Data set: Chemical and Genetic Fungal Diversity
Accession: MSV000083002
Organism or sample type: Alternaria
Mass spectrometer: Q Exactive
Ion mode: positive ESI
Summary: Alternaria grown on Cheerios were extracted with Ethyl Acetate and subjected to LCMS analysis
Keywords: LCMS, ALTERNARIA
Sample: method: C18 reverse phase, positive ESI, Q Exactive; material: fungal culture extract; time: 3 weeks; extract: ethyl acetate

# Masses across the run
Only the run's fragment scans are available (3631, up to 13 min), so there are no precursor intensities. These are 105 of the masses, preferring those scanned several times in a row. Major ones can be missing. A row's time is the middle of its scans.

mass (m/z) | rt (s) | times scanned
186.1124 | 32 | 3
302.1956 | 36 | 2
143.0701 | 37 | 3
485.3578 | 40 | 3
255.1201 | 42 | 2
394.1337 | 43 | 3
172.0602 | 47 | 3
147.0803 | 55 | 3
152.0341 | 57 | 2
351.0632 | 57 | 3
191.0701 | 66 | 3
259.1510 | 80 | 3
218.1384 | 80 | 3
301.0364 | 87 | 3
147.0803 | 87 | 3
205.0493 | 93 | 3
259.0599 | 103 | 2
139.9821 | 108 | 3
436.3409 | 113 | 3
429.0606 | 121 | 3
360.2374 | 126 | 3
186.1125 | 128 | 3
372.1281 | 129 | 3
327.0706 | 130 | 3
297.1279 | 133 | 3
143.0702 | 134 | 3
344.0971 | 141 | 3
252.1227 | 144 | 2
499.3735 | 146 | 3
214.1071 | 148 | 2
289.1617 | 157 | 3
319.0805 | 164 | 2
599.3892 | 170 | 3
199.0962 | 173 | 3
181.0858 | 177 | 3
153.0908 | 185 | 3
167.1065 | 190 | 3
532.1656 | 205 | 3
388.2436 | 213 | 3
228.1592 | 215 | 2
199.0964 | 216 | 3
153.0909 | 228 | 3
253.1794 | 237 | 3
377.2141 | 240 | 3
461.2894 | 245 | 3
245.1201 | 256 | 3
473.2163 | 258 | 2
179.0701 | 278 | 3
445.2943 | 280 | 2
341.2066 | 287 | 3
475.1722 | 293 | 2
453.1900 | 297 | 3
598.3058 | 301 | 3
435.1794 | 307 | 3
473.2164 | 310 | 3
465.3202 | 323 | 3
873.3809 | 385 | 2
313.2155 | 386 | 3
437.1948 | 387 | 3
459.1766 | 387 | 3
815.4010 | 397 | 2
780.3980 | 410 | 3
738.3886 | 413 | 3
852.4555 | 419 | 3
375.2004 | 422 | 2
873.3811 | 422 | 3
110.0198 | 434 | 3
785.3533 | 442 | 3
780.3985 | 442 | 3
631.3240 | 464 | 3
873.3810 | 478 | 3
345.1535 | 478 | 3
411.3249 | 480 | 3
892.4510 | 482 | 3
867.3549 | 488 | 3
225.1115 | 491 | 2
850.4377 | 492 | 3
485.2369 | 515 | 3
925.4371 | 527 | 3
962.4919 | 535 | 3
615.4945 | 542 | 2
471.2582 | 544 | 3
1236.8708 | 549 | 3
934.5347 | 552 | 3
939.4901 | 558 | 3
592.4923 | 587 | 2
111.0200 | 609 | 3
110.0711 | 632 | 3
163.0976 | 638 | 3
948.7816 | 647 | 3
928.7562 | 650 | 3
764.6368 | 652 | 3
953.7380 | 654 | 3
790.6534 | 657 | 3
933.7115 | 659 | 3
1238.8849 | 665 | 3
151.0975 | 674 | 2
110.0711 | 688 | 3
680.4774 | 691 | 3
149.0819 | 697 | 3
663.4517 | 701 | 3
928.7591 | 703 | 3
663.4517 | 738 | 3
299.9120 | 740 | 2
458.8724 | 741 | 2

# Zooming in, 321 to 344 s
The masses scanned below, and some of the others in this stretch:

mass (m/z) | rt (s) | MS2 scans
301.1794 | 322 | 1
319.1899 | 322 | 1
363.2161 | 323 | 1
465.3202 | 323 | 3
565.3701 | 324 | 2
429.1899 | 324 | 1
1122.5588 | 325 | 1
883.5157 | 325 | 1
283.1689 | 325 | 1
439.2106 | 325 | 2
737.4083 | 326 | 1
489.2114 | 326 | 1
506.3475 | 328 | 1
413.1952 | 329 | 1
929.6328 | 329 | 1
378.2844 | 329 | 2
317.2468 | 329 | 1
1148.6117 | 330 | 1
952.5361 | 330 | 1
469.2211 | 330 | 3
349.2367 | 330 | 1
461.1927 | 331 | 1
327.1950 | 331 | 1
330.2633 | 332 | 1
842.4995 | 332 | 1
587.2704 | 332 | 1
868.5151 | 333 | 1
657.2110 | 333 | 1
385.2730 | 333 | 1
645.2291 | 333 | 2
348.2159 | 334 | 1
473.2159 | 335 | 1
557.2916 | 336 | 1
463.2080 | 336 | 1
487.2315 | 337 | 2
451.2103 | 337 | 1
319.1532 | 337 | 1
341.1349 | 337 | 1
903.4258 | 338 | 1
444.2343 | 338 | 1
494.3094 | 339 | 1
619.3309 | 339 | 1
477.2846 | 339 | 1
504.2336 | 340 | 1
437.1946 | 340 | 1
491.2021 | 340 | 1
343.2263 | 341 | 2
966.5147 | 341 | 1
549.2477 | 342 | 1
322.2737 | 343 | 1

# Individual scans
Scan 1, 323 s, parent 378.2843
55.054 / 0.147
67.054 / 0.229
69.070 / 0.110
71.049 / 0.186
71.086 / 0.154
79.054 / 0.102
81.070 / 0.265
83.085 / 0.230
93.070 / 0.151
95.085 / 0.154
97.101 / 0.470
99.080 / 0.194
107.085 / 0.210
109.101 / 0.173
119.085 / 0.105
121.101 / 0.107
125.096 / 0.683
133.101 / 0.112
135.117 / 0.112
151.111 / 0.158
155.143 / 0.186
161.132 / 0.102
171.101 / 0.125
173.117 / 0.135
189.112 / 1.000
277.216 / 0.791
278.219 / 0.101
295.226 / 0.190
Likely formula C19H36O6 ([M+NH4]+, ion C19H40NO6+). Estimated probability 0.87.
Assigned peaks:
55.054: C4H7+
67.054: C5H7+
69.070: C5H9+
71.049: C4H7O+
71.086: C5H11+
79.054: C6H7+
81.070: C6H9+
83.085: C6H11+
93.070: C7H9+
95.085: C7H11+
97.101: C7H13+
99.080: C6H11O+
107.085: C8H11+
109.101: C8H13+
119.085: C9H11+
121.101: C9H13+
125.096: C8H13O+
133.101: C10H13+
135.117: C10H15+
151.111: C10H15O+
155.143: C10H19O+
161.132: C12H17+
171.101: C9H15O3+
173.117: C9H17O3+
189.112: C9H17O4+
277.216: C18H29O2+
295.226: C18H31O3+

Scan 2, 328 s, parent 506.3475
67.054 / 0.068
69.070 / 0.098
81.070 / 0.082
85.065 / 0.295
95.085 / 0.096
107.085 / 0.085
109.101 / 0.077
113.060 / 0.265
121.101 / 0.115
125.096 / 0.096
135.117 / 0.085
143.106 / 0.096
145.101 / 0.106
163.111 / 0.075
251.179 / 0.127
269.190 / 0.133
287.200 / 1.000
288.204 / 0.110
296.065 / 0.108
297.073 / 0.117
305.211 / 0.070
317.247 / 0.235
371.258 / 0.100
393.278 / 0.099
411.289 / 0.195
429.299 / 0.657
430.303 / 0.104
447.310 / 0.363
Likely formula C29H44O6 ([M+NH4]+, ion C29H48NO6+). Estimated probability 0.81.
Chance of each structure for C29H44O6 [M+NH4]+:
CC(=O)OC1CC(C)COC12OC1CC3C4CC(=O)C5CC(O)CCC5(C)C4CCC3(C)C1C2C, p=0.16
none of these, p=0.84
Assigned peaks:
67.054: C5H7+
69.070: C5H9+
81.070: C6H9+
85.065: C5H9O+
95.085: C7H11+
107.085: C8H11+
109.101: C8H13+
113.060: C6H9O2+
121.101: C9H13+
125.096: C8H13O+
135.117: C10H15+
143.106: C8H15O2+
145.101: C11H13+
163.111: C11H15O+
251.179: C19H23+
269.190: C19H25O+
287.200: C19H27O2+
305.211: C19H29O3+
317.247: C21H33O2+
371.258: C24H35O3+
393.278: C27H37O2+
411.289: C27H39O3+
429.299: C27H41O4+ loss of C2H7NO2
447.310: C27H43O5+ loss of C2H5NO

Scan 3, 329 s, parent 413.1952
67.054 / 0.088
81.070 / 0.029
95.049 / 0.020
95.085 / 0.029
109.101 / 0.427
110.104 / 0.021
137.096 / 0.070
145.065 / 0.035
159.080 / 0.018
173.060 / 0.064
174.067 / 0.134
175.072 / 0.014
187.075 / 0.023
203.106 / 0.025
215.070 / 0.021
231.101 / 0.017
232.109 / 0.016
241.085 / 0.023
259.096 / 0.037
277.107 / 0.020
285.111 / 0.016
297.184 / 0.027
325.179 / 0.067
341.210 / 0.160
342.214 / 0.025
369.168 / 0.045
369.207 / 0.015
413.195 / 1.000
Ion formula C24H29O6+; adduct and structure open. Estimated probability 0.94.
Assigned peaks:
67.054: C5H7+
81.070: C6H9+
95.049: C6H7O+
95.085: C7H11+
109.101: C8H13+
137.096: C9H13O+
145.065: C10H9O+
159.080: C11H11O+
173.060: C11H9O2+
174.067: C11H10O2+•
187.075: C12H11O2+
203.106: C13H15O2+
215.070: C13H11O3+
241.085: C15H13O3+
259.096: C15H15O4+
277.107: C15H17O5+
297.184: C20H25O2+
325.179: C21H25O3+ loss of C3H4O3
341.210: C22H29O3+ loss of C2O3
369.168: C22H25O5+ loss of C2H4O
413.195: precursor

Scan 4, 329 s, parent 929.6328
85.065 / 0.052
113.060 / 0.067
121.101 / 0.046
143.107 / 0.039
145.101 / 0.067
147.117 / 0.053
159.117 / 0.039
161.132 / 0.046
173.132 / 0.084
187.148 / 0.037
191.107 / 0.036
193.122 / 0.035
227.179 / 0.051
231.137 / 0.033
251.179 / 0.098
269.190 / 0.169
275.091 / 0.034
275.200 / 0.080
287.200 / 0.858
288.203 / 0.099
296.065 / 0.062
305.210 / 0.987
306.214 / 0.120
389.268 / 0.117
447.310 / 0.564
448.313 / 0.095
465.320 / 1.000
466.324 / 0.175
Ion formula C54H89O12+; adduct and structure open. Estimated probability 0.95.
Assigned peaks:
85.065: C5H9O+
113.060: C6H9O2+
121.101: C9H13+
145.101: C11H13+
147.117: C11H15+
161.132: C12H17+
173.132: C13H17+
227.179: C17H23+
251.179: C19H23+
269.190: C19H25O+
275.200: C18H27O2+
287.200: C19H27O2+
305.210: C19H29O3+
389.268: C24H37O4+
447.310: C27H43O5+
465.320: C27H45O6+

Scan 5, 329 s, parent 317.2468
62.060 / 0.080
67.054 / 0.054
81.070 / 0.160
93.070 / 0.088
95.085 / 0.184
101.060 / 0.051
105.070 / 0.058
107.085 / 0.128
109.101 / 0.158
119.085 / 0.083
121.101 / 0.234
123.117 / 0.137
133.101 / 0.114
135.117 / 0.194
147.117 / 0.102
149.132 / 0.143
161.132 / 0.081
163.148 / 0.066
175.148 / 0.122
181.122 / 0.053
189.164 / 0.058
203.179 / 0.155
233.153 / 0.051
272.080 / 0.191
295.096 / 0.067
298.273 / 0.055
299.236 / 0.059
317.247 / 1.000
Ion formula C21H33O2+; adduct and structure open. Estimated probability 1.00.
Assigned peaks:
67.054: C5H7+
81.070: C6H9+
93.070: C7H9+
95.085: C7H11+
101.060: C5H9O2+
105.070: C8H9+
107.085: C8H11+
109.101: C8H13+
119.085: C9H11+
121.101: C9H13+
123.117: C9H15+
133.101: C10H13+
135.117: C10H15+
147.117: C11H15+
149.132: C11H17+
161.132: C12H17+
163.148: C12H19+
175.148: C13H19+
181.122: C11H17O2+
189.164: C14H21+
203.179: C15H23+
233.153: C15H21O2+ loss of C6H12
299.236: C21H31O+ loss of H2O
317.247: precursor

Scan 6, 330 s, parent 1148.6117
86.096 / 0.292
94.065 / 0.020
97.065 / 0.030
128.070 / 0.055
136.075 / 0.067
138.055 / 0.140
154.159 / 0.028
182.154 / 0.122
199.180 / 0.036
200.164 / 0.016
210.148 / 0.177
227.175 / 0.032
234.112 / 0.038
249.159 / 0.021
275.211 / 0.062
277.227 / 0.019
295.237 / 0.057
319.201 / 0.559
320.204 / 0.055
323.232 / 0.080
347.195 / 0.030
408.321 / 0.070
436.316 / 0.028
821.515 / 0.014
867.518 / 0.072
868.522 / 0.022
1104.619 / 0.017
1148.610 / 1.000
Small ions: 138.055 C7H8NO2+, 136.075 C8H10NO+, 128.070 C6H10NO2+, 97.065 C6H9O+, 86.096 C5H12N+. Formula: undetermined. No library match.

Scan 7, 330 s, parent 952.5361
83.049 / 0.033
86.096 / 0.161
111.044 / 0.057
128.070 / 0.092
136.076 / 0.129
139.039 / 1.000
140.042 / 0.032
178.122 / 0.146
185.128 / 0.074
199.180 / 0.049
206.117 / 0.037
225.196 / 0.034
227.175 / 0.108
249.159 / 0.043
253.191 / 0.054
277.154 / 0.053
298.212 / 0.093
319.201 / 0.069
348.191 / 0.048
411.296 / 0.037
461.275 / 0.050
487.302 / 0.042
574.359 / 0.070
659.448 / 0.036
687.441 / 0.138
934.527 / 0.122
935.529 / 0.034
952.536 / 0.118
Precursor loses H2O to 934.527. Small ions: 139.039 C7H7O3+, 136.076 C8H10NO+, 128.070 C6H10NO2+, 111.044 C6H7O2+, 86.096 C5H12N+. Formula: undetermined. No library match.

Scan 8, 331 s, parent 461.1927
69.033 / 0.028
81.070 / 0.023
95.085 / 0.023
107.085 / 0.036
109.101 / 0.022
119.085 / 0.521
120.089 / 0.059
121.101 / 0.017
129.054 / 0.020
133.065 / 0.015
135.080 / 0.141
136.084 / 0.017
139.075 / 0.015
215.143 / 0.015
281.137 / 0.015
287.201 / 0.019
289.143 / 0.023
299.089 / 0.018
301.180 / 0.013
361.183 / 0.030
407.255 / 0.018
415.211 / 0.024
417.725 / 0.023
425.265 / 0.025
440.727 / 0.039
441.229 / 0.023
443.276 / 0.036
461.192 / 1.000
Likely formula C26H30O6 ([M+Na]+, ion C26H30NaO6+). This ion alone may not settle the call. Estimated probability 0.85.
Assigned peaks:
69.033: C4H5O+
81.070: C6H9+
95.085: C7H11+
107.085: C8H11+
109.101: C8H13+
119.085: C9H11+
135.080: C9H11O+
289.143: C17H21O4+
461.192: precursor

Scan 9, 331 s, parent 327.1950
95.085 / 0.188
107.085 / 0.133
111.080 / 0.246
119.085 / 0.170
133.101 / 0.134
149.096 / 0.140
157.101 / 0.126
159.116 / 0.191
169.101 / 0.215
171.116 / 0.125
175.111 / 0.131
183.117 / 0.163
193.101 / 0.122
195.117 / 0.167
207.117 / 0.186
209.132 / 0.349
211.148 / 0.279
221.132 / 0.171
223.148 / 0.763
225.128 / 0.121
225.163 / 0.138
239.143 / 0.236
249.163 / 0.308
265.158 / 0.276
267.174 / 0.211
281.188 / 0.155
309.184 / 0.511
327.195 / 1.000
Ion formula C21H27O3+; adduct and structure open. Estimated probability 1.00.
Assigned peaks:
95.085: C7H11+
107.085: C8H11+
111.080: C7H11O+
119.085: C9H11+
133.101: C10H13+
149.096: C10H13O+
157.101: C12H13+
159.116: C12H15+
169.101: C13H13+
171.116: C13H15+
175.111: C12H15O+
183.117: C14H15+
193.101: C15H13+
195.117: C15H15+
207.117: C16H15+
209.132: C16H17+
211.148: C16H19+
221.132: C17H17+
223.148: C17H19+
225.128: C16H17O+
225.163: C17H21+
239.143: C17H19O+ loss of C4H8O2
249.163: C19H21+ loss of C2H6O3
265.158: C19H21O+ loss of C2H6O2
267.174: C19H23O+ loss of C2H4O2
309.184: C21H25O2+ loss of H2O
327.195: precursor

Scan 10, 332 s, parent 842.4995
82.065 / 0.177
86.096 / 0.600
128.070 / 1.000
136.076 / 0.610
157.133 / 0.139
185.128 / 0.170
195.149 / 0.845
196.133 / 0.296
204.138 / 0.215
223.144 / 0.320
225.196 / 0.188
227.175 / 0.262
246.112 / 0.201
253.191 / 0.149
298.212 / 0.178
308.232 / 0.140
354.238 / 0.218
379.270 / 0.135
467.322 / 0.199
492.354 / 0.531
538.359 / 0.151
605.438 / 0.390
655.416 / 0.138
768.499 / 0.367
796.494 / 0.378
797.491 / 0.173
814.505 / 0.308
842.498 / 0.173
Precursor loses CO to 814.505, CH2O2 to 796.494, C2H2O3 to 768.499. Small ions: 157.133 C8H17N2O+, 136.076 C8H10NO+, 128.070 C6H10NO2+, 86.096 C5H12N+, 82.065 C5H8N+. Formula: undetermined. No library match.

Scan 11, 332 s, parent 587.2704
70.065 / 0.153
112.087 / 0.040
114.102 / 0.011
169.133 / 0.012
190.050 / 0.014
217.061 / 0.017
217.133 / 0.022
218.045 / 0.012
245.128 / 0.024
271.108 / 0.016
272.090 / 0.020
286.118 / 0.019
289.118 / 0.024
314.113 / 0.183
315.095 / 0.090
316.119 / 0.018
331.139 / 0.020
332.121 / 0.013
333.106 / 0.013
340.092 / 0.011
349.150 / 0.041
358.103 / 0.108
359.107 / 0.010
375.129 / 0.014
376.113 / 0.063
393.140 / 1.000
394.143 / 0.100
Small ions: 70.065 C4H8N+. Ranked ion formulas (unconfirmed): C29H39N4O9+ 0.17. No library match.

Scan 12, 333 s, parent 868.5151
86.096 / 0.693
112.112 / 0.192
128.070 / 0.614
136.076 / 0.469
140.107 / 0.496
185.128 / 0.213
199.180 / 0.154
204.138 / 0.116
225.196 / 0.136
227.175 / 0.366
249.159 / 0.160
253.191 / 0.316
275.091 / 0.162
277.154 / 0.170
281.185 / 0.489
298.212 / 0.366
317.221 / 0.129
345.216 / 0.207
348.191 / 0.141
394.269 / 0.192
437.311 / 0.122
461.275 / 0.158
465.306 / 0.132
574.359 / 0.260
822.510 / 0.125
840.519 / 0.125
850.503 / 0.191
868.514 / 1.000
Precursor loses H2O to 850.503, CO to 840.519, CH2O2 to 822.510. Small ions: 140.107 C8H14NO+, 136.076 C8H10NO+, 128.070 C6H10NO2+, 112.112 C7H14N+, 86.096 C5H12N+. Formula: undetermined. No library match.

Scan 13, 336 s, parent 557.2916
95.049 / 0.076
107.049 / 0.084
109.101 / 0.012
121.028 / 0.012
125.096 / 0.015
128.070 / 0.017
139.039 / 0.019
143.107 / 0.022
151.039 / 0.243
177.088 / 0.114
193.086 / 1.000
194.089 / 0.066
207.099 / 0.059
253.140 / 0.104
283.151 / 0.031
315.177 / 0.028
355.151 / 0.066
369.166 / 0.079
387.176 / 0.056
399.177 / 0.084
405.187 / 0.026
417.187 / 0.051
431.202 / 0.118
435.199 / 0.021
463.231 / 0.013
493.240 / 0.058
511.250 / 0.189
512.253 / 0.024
Precursor loses C2H6O to 511.250. Small ions: 107.049 C7H7O+, 95.049 C6H7O+. Formula: undetermined. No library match.

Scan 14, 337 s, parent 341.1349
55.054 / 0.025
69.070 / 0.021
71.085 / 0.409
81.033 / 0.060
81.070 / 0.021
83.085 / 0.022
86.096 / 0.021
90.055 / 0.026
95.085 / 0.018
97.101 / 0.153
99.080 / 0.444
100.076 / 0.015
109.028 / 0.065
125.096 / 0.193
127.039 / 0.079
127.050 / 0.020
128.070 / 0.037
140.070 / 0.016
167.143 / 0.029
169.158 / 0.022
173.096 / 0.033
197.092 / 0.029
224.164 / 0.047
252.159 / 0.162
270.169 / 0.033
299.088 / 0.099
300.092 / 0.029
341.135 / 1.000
Precursor loses C3H6 to 299.088. Small ions: 167.143 C11H19O+, 128.070 C6H10NO2+, 127.039 C6H7O3+, 125.096 C8H13O+, 109.028 C6H5O2+, 99.080 C6H11O+, 97.101 C7H13+, 90.055 C3H8NO2+, 81.033 C5H5O+, 71.085 C5H11+, 55.054 C4H7+. Formula: undetermined. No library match.

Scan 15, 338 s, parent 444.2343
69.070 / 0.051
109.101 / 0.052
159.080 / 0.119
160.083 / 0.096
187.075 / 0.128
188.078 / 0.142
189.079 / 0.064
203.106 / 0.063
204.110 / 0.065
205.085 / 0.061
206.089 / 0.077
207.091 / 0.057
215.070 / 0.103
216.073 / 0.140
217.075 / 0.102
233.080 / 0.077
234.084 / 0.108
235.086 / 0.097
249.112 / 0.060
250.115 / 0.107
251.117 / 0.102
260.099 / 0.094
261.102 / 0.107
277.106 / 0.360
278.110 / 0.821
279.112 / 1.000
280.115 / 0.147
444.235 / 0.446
Small ions: 109.101 C8H13+, 69.070 C5H9+. Formula: undetermined. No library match.

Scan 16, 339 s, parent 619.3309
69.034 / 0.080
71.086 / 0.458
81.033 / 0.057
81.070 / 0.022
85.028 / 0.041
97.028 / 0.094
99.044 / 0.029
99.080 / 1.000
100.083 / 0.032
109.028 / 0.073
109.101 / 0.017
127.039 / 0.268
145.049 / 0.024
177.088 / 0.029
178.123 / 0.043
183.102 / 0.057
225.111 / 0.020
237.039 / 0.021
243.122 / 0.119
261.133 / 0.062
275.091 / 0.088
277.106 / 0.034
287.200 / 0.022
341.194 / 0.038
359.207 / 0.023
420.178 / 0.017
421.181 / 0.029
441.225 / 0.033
Best ion formula, uncertain: C30H51O13+. Estimated probability 0.84. Likely class: Saccharolipids.
Assigned peaks:
69.034: C4H5O+
71.086: C5H11+
81.033: C5H5O+
85.028: C4H5O2+
97.028: C5H5O2+
99.080: C6H11O+
109.028: C6H5O2+
127.039: C6H7O3+
183.102: C10H15O3+
243.122: C12H19O5+
261.133: C12H21O6+
275.091: C15H15O5+

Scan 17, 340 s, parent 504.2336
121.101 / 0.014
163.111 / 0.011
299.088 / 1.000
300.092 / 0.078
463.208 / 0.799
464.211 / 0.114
Ranked ion formulas (unconfirmed): C26H38N3O3S2+ 0.31. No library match.

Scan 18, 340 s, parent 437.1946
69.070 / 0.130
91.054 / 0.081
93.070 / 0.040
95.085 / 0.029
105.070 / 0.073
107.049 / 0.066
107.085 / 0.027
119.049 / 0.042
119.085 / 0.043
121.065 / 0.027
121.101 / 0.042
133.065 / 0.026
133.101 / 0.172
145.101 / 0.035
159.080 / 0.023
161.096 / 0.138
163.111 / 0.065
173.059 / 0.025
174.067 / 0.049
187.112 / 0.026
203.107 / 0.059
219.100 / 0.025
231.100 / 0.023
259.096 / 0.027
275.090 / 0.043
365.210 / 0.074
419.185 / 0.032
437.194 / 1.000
Ion formula C26H29O6+; adduct and structure open. Possibly formed in the source. Estimated probability 0.95.
Assigned peaks:
69.070: C5H9+
91.054: C7H7+
93.070: C7H9+
95.085: C7H11+
105.070: C8H9+
107.049: C7H7O+
107.085: C8H11+
119.049: C8H7O+
119.085: C9H11+
121.065: C8H9O+
121.101: C9H13+
133.065: C9H9O+
133.101: C10H13+
145.101: C11H13+
159.080: C11H11O+
161.096: C11H13O+
163.111: C11H15O+
173.059: C11H9O2+
174.067: C11H10O2+•
187.112: C13H15O+
203.107: C13H15O2+
219.100: C13H15O3+
231.100: C14H15O3+
259.096: C15H15O4+
275.090: C15H15O5+
365.210: C24H29O3+ loss of C2O3
419.185: C26H27O5+ loss of H2O
437.194: precursor

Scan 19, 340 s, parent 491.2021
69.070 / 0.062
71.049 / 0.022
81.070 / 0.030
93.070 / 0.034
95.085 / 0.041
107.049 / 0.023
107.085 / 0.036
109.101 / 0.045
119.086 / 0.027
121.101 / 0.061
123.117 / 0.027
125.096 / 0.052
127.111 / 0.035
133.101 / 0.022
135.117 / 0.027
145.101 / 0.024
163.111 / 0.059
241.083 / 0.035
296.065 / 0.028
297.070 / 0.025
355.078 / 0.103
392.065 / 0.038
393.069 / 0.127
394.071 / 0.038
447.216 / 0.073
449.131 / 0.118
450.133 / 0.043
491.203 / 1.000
Small ions: 163.111 C11H15O+, 145.101 C11H13+, 135.117 C10H15+, 133.101 C10H13+, 127.111 C8H15O+, 125.096 C8H13O+, 123.117 C9H15+, 121.101 C9H13+, 119.086 C9H11+, 109.101 C8H13+, 107.085 C8H11+, 107.049 C7H7O+, 95.085 C7H11+, 93.070 C7H9+, 81.070 C6H9+, 71.049 C4H7O+, 69.070 C5H9+. Formula: undetermined. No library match.

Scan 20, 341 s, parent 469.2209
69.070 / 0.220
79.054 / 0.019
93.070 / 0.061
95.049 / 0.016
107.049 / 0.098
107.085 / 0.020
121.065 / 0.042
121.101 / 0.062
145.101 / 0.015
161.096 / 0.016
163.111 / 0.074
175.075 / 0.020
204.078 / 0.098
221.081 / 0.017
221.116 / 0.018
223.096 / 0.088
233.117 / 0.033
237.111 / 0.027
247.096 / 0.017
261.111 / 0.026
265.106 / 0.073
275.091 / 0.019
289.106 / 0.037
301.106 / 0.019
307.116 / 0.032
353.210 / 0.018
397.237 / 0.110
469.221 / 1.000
Ion formula C27H33O7+; adduct and structure open. Estimated probability 0.96.
Assigned peaks:
69.070: C5H9+
79.054: C6H7+
93.070: C7H9+
95.049: C6H7O+
107.049: C7H7O+
107.085: C8H11+
121.065: C8H9O+
121.101: C9H13+
145.101: C11H13+
161.096: C11H13O+
163.111: C11H15O+
175.075: C11H11O2+
204.078: C12H12O3+•
221.081: C12H13O4+
223.096: C12H15O4+
233.117: C14H17O3+
237.111: C13H17O4+
247.096: C14H15O4+
261.111: C15H17O4+
265.106: C14H17O5+
275.091: C15H15O5+
289.106: C16H17O5+
301.106: C17H17O5+
307.116: C16H19O6+
353.210: C23H29O3+
397.237: C25H33O4+ loss of C2O3
469.221: precursor

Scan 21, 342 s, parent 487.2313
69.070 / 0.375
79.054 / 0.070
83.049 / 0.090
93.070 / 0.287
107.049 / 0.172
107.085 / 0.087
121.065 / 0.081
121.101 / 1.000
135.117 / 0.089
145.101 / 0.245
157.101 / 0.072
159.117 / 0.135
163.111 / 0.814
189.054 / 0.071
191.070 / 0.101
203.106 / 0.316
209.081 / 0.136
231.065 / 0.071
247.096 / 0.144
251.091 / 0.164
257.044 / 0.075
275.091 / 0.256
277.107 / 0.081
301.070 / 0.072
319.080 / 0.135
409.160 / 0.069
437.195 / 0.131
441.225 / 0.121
Ion formula C27H35O8+; adduct and structure open. Estimated probability 0.99.
Assigned peaks:
69.070: C5H9+
79.054: C6H7+
83.049: C5H7O+
93.070: C7H9+
107.049: C7H7O+
107.085: C8H11+
121.065: C8H9O+
121.101: C9H13+
135.117: C10H15+
145.101: C11H13+
157.101: C12H13+
159.117: C12H15+
163.111: C11H15O+
189.054: C11H9O3+
191.070: C11H11O3+
203.106: C13H15O2+
209.081: C11H13O4+
231.065: C13H11O4+
247.096: C14H15O4+
251.091: C13H15O5+
257.044: C14H9O5+
275.091: C15H15O5+
277.107: C15H17O5+
301.070: C16H13O6+
319.080: C16H15O7+
437.195: C26H29O6+
441.225: C26H33O6+ loss of CH2O2

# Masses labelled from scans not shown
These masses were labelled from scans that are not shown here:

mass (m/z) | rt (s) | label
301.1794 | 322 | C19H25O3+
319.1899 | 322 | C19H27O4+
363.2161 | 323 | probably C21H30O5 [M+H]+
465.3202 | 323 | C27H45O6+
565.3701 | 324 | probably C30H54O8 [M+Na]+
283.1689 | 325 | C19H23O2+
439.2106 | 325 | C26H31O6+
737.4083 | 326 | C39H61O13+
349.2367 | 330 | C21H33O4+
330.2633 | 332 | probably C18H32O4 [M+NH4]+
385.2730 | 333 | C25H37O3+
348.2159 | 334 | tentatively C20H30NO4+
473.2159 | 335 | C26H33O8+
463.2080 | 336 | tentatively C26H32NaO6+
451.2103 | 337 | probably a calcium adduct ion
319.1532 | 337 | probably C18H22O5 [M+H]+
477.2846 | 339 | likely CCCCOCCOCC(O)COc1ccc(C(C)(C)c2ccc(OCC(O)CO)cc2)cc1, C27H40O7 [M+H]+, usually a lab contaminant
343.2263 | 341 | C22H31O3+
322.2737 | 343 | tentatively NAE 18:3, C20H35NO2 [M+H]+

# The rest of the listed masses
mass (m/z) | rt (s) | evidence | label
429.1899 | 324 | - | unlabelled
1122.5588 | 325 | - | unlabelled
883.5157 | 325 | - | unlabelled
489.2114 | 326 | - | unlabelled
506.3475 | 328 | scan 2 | probably C29H44O6 [M+NH4]+
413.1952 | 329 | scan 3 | C24H29O6+
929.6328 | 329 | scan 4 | C54H89O12+
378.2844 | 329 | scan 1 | probably C19H36O6 [M+NH4]+
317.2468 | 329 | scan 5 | C21H33O2+
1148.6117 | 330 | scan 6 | unlabelled
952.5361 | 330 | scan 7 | unlabelled
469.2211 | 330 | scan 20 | C27H33O7+
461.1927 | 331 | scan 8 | probably C26H30O6 [M+Na]+
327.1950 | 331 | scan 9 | C21H27O3+
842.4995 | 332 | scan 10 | unlabelled
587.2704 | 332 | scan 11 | unlabelled
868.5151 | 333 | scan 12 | unlabelled
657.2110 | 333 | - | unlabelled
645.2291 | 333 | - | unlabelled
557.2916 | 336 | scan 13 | unlabelled
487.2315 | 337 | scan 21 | C27H35O8+
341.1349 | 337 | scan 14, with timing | probably [M+Na]+ of the molecule that gives 319.1532 (C18H22O5)
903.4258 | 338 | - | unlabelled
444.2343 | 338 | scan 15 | unlabelled
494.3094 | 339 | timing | probably [M+NH4]+ of the molecule that gives 477.2846 (C27H40O7), usually a lab contaminant
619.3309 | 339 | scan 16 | tentatively C30H51O13+
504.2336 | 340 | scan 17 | unlabelled
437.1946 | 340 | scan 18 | probably C26H29O6+
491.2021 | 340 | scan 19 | unlabelled
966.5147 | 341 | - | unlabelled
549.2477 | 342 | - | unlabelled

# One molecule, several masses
- At 337 s, 2 masses probably come from one molecule, C18H22O5: 319.1532 [M+H]+ and 341.1349 [M+Na]+.
- At 339 s, 2 masses probably come from one molecule, likely CCCCOCCOCC(O)COc1ccc(C(C)(C)c2ccc(OCC(O)CO)cc2)cc1 (C27H40O7), usually a lab contaminant: 477.2846 [M+H]+ and 494.3094 [M+NH4]+.